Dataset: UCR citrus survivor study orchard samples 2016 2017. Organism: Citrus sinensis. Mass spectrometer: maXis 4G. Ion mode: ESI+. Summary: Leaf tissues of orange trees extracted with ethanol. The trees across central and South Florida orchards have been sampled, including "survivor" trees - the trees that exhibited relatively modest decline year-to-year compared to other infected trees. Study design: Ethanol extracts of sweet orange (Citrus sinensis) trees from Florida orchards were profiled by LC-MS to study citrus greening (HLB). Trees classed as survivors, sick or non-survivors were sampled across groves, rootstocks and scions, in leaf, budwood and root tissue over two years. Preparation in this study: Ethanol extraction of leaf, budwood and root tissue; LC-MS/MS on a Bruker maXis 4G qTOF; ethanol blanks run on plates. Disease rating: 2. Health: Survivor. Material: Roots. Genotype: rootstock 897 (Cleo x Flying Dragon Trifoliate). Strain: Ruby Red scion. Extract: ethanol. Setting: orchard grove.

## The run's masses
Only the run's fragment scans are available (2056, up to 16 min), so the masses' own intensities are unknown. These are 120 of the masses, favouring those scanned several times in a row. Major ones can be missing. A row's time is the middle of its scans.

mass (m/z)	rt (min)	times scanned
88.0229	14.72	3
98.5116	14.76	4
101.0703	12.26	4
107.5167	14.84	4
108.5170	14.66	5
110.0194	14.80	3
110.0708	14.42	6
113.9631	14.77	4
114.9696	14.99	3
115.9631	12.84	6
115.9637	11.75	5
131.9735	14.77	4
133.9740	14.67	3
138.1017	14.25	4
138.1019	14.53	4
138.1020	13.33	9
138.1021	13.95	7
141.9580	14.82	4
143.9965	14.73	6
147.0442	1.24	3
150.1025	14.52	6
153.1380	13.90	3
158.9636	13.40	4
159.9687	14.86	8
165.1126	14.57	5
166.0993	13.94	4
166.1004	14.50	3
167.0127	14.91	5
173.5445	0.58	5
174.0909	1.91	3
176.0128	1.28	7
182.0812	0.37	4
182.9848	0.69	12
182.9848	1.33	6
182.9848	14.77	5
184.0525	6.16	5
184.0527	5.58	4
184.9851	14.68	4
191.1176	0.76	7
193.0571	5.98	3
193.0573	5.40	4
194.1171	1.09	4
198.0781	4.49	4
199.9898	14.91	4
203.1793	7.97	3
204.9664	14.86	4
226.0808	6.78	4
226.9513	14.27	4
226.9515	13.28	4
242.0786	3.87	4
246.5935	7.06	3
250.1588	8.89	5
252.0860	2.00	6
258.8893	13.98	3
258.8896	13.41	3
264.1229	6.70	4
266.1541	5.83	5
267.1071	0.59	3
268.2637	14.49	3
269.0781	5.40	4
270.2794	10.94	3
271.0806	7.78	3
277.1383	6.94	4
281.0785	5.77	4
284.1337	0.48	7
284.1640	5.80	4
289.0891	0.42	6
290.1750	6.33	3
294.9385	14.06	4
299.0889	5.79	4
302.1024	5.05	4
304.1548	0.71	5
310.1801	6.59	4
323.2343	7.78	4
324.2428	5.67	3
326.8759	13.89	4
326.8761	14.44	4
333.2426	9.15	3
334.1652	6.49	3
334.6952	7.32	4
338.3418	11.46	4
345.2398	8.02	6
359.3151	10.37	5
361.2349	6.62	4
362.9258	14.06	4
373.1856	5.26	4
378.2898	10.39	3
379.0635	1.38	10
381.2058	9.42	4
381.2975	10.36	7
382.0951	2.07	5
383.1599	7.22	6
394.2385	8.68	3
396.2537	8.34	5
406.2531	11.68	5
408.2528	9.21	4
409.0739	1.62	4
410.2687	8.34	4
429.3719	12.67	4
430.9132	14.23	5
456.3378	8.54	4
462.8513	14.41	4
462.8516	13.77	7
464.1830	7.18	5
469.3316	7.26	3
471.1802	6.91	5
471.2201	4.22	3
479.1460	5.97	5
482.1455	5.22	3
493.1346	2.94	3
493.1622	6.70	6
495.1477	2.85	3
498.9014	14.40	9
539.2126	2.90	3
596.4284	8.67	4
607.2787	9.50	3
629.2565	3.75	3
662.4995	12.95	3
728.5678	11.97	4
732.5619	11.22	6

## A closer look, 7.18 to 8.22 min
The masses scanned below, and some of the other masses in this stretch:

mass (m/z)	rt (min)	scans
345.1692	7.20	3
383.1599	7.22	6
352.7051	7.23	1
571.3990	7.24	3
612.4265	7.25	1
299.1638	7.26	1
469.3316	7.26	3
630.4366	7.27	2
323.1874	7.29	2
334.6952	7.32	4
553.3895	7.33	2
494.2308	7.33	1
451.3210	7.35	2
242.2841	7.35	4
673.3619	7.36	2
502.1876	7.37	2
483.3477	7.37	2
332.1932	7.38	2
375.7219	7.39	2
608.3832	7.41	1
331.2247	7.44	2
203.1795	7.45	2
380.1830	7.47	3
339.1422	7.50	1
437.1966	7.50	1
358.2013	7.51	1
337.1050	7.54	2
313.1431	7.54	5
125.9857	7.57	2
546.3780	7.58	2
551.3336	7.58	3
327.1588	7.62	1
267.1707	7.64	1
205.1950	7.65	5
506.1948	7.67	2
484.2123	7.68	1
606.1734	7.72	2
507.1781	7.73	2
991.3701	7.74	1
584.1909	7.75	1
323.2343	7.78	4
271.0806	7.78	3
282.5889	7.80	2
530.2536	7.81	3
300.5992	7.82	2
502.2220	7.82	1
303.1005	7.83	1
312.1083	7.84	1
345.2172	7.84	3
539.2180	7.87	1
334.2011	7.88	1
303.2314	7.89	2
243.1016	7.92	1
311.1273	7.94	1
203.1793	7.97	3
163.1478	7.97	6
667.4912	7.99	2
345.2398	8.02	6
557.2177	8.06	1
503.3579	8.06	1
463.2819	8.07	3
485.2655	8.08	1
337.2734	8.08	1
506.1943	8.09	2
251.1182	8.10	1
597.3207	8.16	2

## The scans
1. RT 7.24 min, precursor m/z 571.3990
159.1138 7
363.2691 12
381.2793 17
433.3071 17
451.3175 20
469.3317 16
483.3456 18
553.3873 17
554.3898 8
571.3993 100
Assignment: Ion formula probably C35H55O6+. A better scan would help confirm this.
Peak formulas, by exact mass:
m/z 363.2691 C26H35O+
m/z 381.2793 C26H37O2+
m/z 451.3175 C30H43O3+
m/z 469.3317 C30H45O4+
m/z 483.3456 C31H47O4+
m/z 553.3873 C35H53O5+
m/z 571.3993 C35H55O6+ (precursor)

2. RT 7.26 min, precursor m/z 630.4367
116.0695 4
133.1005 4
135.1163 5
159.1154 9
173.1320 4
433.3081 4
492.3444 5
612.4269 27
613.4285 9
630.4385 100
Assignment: Losses from the precursor: H2O to 612.4269. Low-mass fragments fit 173.1320 C13H17+, 135.1163 C10H15+, 116.0695 C5H10NO2+. Tentative formulas, best first: C32H65NNaO7S+ 0.30.

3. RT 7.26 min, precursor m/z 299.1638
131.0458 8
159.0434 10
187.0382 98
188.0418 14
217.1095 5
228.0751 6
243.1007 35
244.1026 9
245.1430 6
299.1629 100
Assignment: Ion C19H23O3+, likely [M+H]+ of C19H22O3; structure open. A better scan would help confirm this.
Peak formulas, by exact mass:
m/z 159.0434 C10H7O2+
m/z 187.0382 C11H7O3+
m/z 243.1007 C15H15O3+
m/z 299.1629 C19H23O3+ (precursor)
Chance of each structure for C19H22O3 [M+H]+:
15% 7-hydroxy-6,8-bis(3-methylbut-2-enyl)chromen-2-one, CC(C)=CCc1cc2ccc(=O)oc2c(CC=C(C)C)c1O
5% Balsamiferone, CC(C)=CCc1cc2cc(CC=C(C)C)c(=O)oc2cc1O
80% not listed

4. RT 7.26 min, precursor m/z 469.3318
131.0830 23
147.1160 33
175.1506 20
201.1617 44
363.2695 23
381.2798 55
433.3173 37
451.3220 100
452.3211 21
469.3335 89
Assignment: Ion formula probably C30H45O4+.
Peak formulas, by exact mass:
m/z 147.1160 C11H15+
m/z 201.1617 C15H21+
m/z 363.2695 C26H35O+
m/z 381.2798 C26H37O2+
m/z 451.3220 C30H43O3+
m/z 469.3335 C30H45O4+ (precursor)

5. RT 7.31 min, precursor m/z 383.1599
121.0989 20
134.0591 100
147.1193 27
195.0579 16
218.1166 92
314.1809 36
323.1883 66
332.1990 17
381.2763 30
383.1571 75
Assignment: Ion C21H23N2O5+, likely [M+H]+ of C21H22N2O5; structure open. A better scan would help confirm this.
Peak formulas, by exact mass:
m/z 134.0591 C8H8NO+
m/z 218.1166 C13H16NO2+
m/z 383.1571 C21H23N2O5+ (precursor)

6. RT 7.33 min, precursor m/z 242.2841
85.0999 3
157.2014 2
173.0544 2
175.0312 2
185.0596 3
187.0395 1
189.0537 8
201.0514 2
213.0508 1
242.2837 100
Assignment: Ion formula probably C16H36N+.

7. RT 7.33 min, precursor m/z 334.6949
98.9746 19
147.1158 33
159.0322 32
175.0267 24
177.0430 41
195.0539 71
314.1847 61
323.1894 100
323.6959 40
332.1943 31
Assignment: Unknown.

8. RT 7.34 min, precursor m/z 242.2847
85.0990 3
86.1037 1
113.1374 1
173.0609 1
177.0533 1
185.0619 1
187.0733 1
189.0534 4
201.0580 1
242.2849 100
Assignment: Ion formula probably C16H36N+.

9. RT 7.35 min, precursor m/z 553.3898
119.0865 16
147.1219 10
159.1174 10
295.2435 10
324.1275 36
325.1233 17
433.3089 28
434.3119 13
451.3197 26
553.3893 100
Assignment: Ion formula probably C35H53O5+.

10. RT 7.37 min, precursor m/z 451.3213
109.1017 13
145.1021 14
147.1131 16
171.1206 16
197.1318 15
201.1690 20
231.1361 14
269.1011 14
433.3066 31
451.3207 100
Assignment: Ion formula probably C30H43O3+.

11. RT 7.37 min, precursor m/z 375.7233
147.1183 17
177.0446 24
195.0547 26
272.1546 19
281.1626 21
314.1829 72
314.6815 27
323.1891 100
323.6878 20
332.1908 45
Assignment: Unknown.

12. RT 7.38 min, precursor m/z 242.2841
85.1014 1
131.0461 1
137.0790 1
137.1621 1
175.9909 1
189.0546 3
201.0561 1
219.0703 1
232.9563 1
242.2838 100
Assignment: Ion formula probably C16H36N+.

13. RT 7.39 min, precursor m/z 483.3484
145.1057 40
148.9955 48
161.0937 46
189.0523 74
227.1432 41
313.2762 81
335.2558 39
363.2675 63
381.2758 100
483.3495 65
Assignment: The ion is C31H47O4+. A better scan would help confirm this.

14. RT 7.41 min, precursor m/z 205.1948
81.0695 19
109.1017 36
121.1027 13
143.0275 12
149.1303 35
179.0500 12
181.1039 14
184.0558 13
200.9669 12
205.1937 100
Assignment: The ion is C15H25+.

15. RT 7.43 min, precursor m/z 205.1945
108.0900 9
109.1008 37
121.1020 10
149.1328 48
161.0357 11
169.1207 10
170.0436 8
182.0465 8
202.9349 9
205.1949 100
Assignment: The ion is C15H25+.

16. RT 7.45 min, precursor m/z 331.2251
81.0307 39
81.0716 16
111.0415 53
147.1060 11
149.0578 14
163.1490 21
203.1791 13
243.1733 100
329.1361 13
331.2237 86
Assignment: Ion formula probably C19H32NaO3+. Class: Prenol lipids. A better scan would help confirm this.
Peak formulas, by exact mass:
m/z 81.0307 C3H6NaO+
m/z 111.0415 C4H8NaO2+
m/z 149.0578 C7H10NaO2+
m/z 163.1490 C12H19+
m/z 203.1791 C15H23+
m/z 331.2237 C19H32NaO3+ (precursor)
Chance of each structure for C19H32O3 [M+Na]+:
14% CC1=CC2C(CC1OC(=O)C(C)C)C(C)CCC2C(C)(C)O
86% not listed

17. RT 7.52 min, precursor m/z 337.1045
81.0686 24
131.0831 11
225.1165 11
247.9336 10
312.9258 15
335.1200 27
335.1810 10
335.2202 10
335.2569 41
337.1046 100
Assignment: Ion formula probably C18H18NaO5+. Another ion of the same compound would help confirm this.

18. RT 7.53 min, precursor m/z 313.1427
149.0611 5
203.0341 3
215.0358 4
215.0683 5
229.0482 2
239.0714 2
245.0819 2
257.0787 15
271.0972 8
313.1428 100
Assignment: Ion C19H21O4+, likely [M+H]+ of C19H20O4; structure open.
Peak formulas, by exact mass:
m/z 203.0341 C11H7O4+
m/z 215.0683 C13H11O3+
m/z 229.0482 C13H9O4+
m/z 239.0714 C15H11O3+
m/z 245.0819 C14H13O4+
m/z 257.0787 C15H13O4+
m/z 271.0972 C16H15O4+
m/z 313.1428 C19H21O4+ (precursor)
Chance of each structure for C19H20O4 [M+H]+:
11% C=CC(C)(C)c1c2c(c(O)c3ccc(=O)oc13)C=CC(C)(C)O2
89% not listed

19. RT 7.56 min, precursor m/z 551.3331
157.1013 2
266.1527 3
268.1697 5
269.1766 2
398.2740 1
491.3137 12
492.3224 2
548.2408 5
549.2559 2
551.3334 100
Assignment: Ion formula probably C32H48NaO6+.
Peak formulas, by exact mass:
m/z 157.1013 C12H13+
m/z 551.3334 C32H48NaO6+ (precursor)

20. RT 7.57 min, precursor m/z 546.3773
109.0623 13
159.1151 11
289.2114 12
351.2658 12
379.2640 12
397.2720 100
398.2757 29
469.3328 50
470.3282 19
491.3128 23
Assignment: Ion C32H52NO6+, likely [M+NH4]+ of C32H48O6; structure open.
Peak formulas, by exact mass:
m/z 159.1151 C12H15+
m/z 351.2658 C25H35O+
m/z 397.2720 C26H37O3+
m/z 469.3328 C30H45O4+
m/z 470.3282 C29H44NO4+

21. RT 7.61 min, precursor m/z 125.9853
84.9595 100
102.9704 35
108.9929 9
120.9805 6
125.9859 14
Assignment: Reads as calcium adduct ion (CaC3H4NO2+).

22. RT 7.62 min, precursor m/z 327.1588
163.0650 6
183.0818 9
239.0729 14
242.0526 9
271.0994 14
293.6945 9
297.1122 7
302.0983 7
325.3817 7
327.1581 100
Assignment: Ion formula probably C20H23O4+.

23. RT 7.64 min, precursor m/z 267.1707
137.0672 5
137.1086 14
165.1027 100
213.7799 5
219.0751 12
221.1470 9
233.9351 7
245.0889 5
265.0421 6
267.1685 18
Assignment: Ion formula probably C14H23N2O3+.
Peak formulas, by exact mass:
m/z 165.1027 C9H13N2O+
m/z 267.1685 C14H23N2O3+ (precursor)

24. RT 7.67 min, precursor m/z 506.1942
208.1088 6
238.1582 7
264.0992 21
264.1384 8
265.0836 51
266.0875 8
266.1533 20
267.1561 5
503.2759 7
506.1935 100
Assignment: Ion formula probably C30H29NNaO5+.
Peak formulas, by exact mass:
m/z 208.1088 C13H15NNa+
m/z 238.1582 C17H20N+
m/z 264.1384 C18H18NO+
m/z 266.1533 C18H20NO+
m/z 506.1935 C30H29NNaO5+ (precursor)
Chance of each structure for C30H29NO5 [M+Na]+:
14% COc1ccc2ccc(=O)oc2c1C=CC1(C)CC(C=C(C)C)c2c(c3ccccc3n(C)c2=O)O1 (in silico)
86% not listed

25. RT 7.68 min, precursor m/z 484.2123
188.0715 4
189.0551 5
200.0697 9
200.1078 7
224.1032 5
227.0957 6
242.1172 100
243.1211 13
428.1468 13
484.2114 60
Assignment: Ion formula probably C30H30NO5+.
Peak formulas, by exact mass:
m/z 188.0715 C11H10NO2+
m/z 189.0551 C11H9O3+
m/z 200.0697 C12H10NO2+
m/z 200.1078 C13H14NO+
m/z 242.1172 C15H16NO2+
m/z 428.1468 C26H22NO5+
m/z 484.2114 C30H30NO5+ (precursor)

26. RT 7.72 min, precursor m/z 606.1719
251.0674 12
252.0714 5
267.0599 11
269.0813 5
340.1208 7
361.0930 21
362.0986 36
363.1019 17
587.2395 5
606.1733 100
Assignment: Tentatively Cn1c2c(OC3c4c(ccc5ccc(=O)oc45)OC(C)(C)C3O)c(O)ccc2c(=O)c2c(O)cc3c(c21)C=CC(C)(C)O3 or a related isomer (C33H29NO9, [M+Na]+). Class: Quinolines and derivatives. A better scan would help confirm this.
Peak formulas, by exact mass:
m/z 267.0599 C14H12NaO4+
m/z 269.0813 C16H13O4+
Chance of each structure for C33H29NO9 [M+Na]+:
15% Cn1c2c(OC3c4c(ccc5ccc(=O)oc45)OC(C)(C)C3O)c(O)ccc2c(=O)c2c(O)cc3c(c21)C=CC(C)(C)O3
85% not listed

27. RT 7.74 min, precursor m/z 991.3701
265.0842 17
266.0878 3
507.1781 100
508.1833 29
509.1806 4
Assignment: Ion formula probably C60H56NaO12+. Class: Coumarins and derivatives.

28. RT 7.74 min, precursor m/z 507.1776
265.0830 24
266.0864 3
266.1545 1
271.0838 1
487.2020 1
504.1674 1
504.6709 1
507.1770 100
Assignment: Ion formula probably C30H28NaO6+. A better scan would help confirm this.

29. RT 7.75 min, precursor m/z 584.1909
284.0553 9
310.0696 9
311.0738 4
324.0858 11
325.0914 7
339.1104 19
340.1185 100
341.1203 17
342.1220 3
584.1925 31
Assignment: Comes out with scan 26, and the two masses fit one molecule, C33H29NO9, as [M+Na]+ there and [M+H]+ here. Tentatively Cn1c2c(OC3c4c(ccc5ccc(=O)oc45)OC(C)(C)C3O)c(O)ccc2c(=O)c2c(O)cc3c(c21)C=CC(C)(C)O3 or a related isomer (C33H29NO9, [M+H]+). Class: Quinolines and derivatives.
Peak formulas, by exact mass:
m/z 284.0553 C15H10NO5+
m/z 310.0696 C17H12NO5+
m/z 324.0858 C18H14NO5+
m/z 325.0914 C15H17O8+
m/z 340.1185 C19H18NO5+
m/z 584.1925 C33H30NO9+ (precursor)
Chance of each structure for C33H29NO9 [M+H]+:
41% Cn1c2c(OC3c4c(ccc5ccc(=O)oc45)OC(C)(C)C3O)c(O)ccc2c(=O)c2c(O)cc3c(c21)C=CC(C)(C)O3
59% not listed

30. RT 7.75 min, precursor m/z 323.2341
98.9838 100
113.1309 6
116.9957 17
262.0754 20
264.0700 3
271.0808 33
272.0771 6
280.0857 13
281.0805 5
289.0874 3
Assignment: [M+H]+ of C16H35O4P; best candidate, uncertain: Bis(2-ethylhexyl) phosphate, CCCCC(CC)COP(=O)(O)OCC(CC)CCCC. Class: Organic phosphoric acids and derivatives.
Peak formulas, by exact mass:
m/z 98.9838 H4O4P+
m/z 113.1309 C8H17+
Chance of each structure for C16H35O4P [M+H]+:
59% Bis(2-ethylhexyl) phosphate, CCCCC(CC)COP(=O)(O)OCC(CC)CCCC
41% not listed

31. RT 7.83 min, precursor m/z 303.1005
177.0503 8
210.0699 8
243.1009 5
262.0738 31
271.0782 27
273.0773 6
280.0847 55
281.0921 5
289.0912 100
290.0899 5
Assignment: Likely metal adduct ion.

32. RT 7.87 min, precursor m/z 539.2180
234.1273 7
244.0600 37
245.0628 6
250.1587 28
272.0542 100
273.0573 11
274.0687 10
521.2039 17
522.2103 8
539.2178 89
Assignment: Losses from the precursor: H2O to 521.2039. Tentative formulas, best first: C24H35N4O8S+ 0.14.

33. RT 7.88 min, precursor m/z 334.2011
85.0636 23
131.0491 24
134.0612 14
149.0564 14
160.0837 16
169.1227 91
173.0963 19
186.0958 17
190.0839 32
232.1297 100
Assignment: Ion formula probably C19H28NO4+. Much of the strong signal is not assigned to this ion.

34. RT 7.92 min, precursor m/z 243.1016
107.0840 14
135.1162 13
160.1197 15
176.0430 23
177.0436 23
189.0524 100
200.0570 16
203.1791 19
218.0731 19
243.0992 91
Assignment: Ion formula probably C15H15O3+.

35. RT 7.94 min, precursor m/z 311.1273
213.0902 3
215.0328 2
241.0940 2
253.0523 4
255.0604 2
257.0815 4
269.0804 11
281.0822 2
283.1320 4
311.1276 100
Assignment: Ion formula probably C19H19O4+.
Peak formulas, by exact mass:
m/z 213.0902 C14H13O2+
m/z 215.0328 C12H7O4+
m/z 257.0815 C15H13O4+
m/z 269.0804 C16H13O4+
m/z 281.0822 C17H13O4+
m/z 283.1320 C18H19O3+
m/z 311.1276 C19H19O4+ (precursor)
Chance of each structure for C19H18O4 [M+H]+:
18% Dipetalolactone, CC1(C)C=Cc2c(c3c(c4ccc(=O)oc24)OC(C)(C)C=C3)O1
82% not listed

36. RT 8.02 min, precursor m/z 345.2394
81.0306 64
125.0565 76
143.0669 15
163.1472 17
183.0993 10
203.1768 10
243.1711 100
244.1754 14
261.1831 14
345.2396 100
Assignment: Ion C20H34NaO3+, likely [M+Na]+ of C20H34O3; structure open.
Peak formulas, by exact mass:
m/z 81.0306 C3H6NaO+
m/z 125.0565 C5H10NaO2+
m/z 143.0669 C5H12NaO3+
m/z 163.1472 C12H19+
m/z 183.0993 C8H16NaO3+
m/z 243.1711 C15H24NaO+
m/z 345.2396 C20H34NaO3+ (precursor)
Chance of each structure for C20H34O3 [M+Na]+:
11% CC(C)CC(=O)OC1CC2(C)OC(C)(C)C1CC1C(C)CCC12
5% CC1=CCC2(C)CCC(O)(C(C)C)C2C(OC(=O)CC(C)C)C1
4% CCC(C)C(=O)OC(C)(C)C12CC3CC(C1)C(C(C)(C)O)(C3)C2
80% not listed

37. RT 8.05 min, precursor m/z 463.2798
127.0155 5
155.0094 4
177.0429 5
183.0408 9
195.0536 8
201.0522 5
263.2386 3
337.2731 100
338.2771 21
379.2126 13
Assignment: Tentatively CCCCCC=CCC=CCCCCCCCC(=O)OCC(O)COP(=O)(O)OCC or a related isomer (C23H43O7P, [M+H]+). Class: Glycerophospholipids.
Peak formulas, by exact mass:
m/z 127.0155 C2H8O4P+
m/z 183.0408 C5H12O5P+
m/z 201.0522 C5H14O6P+
m/z 337.2731 C21H37O3+
Chance of each structure for C23H43O7P [M+H]+:
41% CCCCCC=CCC=CCCCCCCCC(=O)OCC(O)COP(=O)(O)OCC
5% CCCCCC=CCC=CCCCCCCCC(=O)OC(CO)COP(=O)(O)OCC (in silico)
54% not listed

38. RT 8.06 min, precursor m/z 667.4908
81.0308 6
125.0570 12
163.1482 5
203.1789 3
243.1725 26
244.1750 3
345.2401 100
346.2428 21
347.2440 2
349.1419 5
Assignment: Comes out with scan 36, and together they fit one molecule, C20H34O3, as [M+Na]+ there and [2M+Na]+ here. The ion is then C40H68NaO6+.
Peak formulas, by exact mass:
m/z 81.0308 C3H6NaO+
m/z 125.0570 C5H10NaO2+
m/z 163.1482 C12H19+

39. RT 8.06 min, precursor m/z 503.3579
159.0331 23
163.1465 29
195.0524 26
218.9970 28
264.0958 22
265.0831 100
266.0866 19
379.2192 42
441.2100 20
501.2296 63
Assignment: Unknown.

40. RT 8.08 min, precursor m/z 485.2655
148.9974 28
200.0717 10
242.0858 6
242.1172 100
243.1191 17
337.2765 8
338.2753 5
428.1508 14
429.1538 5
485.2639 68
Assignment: Appears at about the same time as scan 37, and together they fit one molecule, C23H43O7P, as [M+H]+ there and [M+Na]+ here. Tentatively CCCCCC=CCC=CCCCCCCCC(=O)OCC(O)COP(=O)(O)OCC or a related isomer (C23H43O7P, [M+Na]+). A better scan would help confirm this.
Peak formulas, by exact mass:
m/z 148.9974 C2H7NaO4P+
m/z 485.2639 C23H43NaO7P+ (precursor)

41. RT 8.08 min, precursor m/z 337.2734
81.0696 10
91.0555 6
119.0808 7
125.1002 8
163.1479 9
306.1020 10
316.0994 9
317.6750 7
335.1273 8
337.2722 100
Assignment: Ion formula probably C21H37O3+.

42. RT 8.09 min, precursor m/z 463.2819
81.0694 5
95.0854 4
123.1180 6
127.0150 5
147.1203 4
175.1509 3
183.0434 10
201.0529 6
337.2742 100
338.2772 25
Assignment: Tentatively CCCCCC=CCC=CCCCCCCCC(=O)OCC(O)COP(=O)(O)OCC or a related isomer (C23H43O7P, [M+H]+). Class: Glycerophospholipids.
Peak formulas, by exact mass:
m/z 81.0694 C6H9+
m/z 127.0150 C2H8O4P+
m/z 183.0434 C12H7O2+
m/z 337.2742 C21H37O3+
Chance of each structure for C23H43O7P [M+H]+:
41% CCCCCC=CCC=CCCCCCCCC(=O)OCC(O)COP(=O)(O)OCC
5% CCCCCC=CCC=CCCCCCCCC(=O)OC(CO)COP(=O)(O)OCC (in silico)
54% not listed

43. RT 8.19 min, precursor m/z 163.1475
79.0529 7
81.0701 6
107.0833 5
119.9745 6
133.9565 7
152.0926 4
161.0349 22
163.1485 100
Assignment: Ion formula probably C12H19+. A better scan would help confirm this.

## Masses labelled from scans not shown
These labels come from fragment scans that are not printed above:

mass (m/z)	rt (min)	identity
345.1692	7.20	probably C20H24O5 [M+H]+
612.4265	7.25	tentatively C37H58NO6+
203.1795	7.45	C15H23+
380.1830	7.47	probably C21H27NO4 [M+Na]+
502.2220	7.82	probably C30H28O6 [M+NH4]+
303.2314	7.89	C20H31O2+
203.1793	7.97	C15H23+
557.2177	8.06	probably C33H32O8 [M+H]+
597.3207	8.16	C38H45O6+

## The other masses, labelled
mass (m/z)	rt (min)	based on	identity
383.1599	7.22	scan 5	probably C21H22N2O5 [M+H]+
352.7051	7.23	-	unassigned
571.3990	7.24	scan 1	tentatively C35H55O6+
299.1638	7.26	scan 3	probably C19H22O3 [M+H]+
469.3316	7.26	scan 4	tentatively C30H45O4+
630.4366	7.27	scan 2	unassigned
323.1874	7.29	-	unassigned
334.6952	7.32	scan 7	unassigned
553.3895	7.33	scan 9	tentatively C35H53O5+
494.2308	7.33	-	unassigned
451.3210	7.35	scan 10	tentatively C30H43O3+
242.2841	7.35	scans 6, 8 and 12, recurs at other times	tentatively C16H36N+ (perhaps background, or a peak's tail)
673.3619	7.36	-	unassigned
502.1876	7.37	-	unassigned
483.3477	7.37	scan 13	probably C31H47O4+
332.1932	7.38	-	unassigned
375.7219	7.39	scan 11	unassigned
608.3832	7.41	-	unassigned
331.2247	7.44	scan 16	tentatively C19H32NaO3+
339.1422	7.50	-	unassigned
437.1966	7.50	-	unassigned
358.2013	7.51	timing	probably [M+H]+ of the molecule that gives 380.1830 (C21H27NO4)
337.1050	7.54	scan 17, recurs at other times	tentatively C18H18NaO5+ (perhaps background, or a peak's tail)
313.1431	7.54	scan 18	probably C19H20O4 [M+H]+
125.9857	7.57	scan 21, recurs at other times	probably a calcium adduct ion (perhaps background, or a peak's tail)
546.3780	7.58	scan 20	probably C32H48O6 [M+NH4]+
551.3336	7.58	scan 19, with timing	probably [M+Na]+ of the molecule that gives 546.3780 (C32H48O6)
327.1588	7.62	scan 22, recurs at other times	tentatively C20H23O4+ (perhaps background, or a peak's tail)
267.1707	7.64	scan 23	tentatively C14H23N2O3+
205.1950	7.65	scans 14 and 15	probably C15H25+
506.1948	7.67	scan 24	tentatively C30H29NNaO5+
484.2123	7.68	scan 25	tentatively C30H30NO5+
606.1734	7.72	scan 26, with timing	probably [M+Na]+ of the molecule that gives 584.1909 (C33H29NO9)
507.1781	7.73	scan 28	tentatively C30H28NaO6+
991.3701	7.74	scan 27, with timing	probably [2M+Na]+ of the molecule that gives 502.2220 (C30H28O6)
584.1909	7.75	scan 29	tentatively Cn1c2c(OC3c4c(ccc5ccc(=O)oc45)OC(C)(C)C3O)c(O)ccc2c(=O)c2c(O)cc3c(c21)C=CC(C)(C)O3 or an isomer, C33H29NO9 [M+H]+
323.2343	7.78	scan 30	tentatively Bis(2-ethylhexyl) phosphate, C16H35O4P [M+H]+, usually a lab contaminant
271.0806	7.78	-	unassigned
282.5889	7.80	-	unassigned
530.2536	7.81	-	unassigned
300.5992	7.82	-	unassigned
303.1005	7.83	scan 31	probably a metal adduct ion
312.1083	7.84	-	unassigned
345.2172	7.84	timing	probably [M+Na]+ of the molecule that gives 323.2343 (tentatively Bis(2-ethylhexyl) phosphate), usually a lab contaminant
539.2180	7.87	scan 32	unassigned
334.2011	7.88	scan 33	tentatively C19H28NO4+ (the spectrum may be mixed)
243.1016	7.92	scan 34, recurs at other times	tentatively C15H15O3+ (perhaps background, or a peak's tail)
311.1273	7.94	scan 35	tentatively C19H19O4+
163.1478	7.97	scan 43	tentatively C12H19+
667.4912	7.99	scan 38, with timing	probably [2M+Na]+ of the molecule that gives 345.2398 (C20H34O3)
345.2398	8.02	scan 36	probably C20H34O3 [M+Na]+
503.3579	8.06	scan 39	unassigned
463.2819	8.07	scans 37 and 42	tentatively CCCCCC=CCC=CCCCCCCCC(=O)OCC(O)COP(=O)(O)OCC or an isomer, C23H43O7P [M+H]+
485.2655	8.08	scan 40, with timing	probably [M+Na]+ of the molecule that gives 463.2819 (tentatively CCCCCC=CCC=CCCCCCCCC(=O)OCC(O)COP(=O)(O)OCC or an isomer)
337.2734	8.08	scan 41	tentatively C21H37O3+
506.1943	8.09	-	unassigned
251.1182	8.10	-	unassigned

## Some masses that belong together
- At 7.47 min, 2 masses probably come from one molecule, C21H27NO4: 380.1830 [M+Na]+ and 358.2013 [M+H]+.
- At 7.58 min, 2 masses probably come from one molecule, C32H48O6: 546.3780 [M+NH4]+ and 551.3336 [M+Na]+.
- At 7.75 min, 2 masses probably come from one molecule, tentatively Cn1c2c(OC3c4c(ccc5ccc(=O)oc45)OC(C)(C)C3O)c(O)ccc2c(=O)c2c(O)cc3c(c21)C=CC(C)(C)O3 or an isomer (C33H29NO9): 584.1909 [M+H]+ and 606.1734 [M+Na]+.
- At 7.78 min, 2 masses probably come from one molecule, tentatively Bis(2-ethylhexyl) phosphate (C16H35O4P), usually a lab contaminant: 323.2343 [M+H]+ and 345.2172 [M+Na]+.
- At 7.82 min, 2 masses probably come from one molecule, C30H28O6: 502.2220 [M+NH4]+ and 991.3701 [2M+Na]+.
- At 8.02 min, 2 masses probably come from one molecule, C20H34O3: 345.2398 [M+Na]+ and 667.4912 [2M+Na]+.
- At 8.07 min, 2 masses probably come from one molecule, tentatively CCCCCC=CCC=CCCCCCCCC(=O)OCC(O)COP(=O)(O)OCC or an isomer (C23H43O7P): 463.2819 [M+H]+ and 485.2655 [M+Na]+.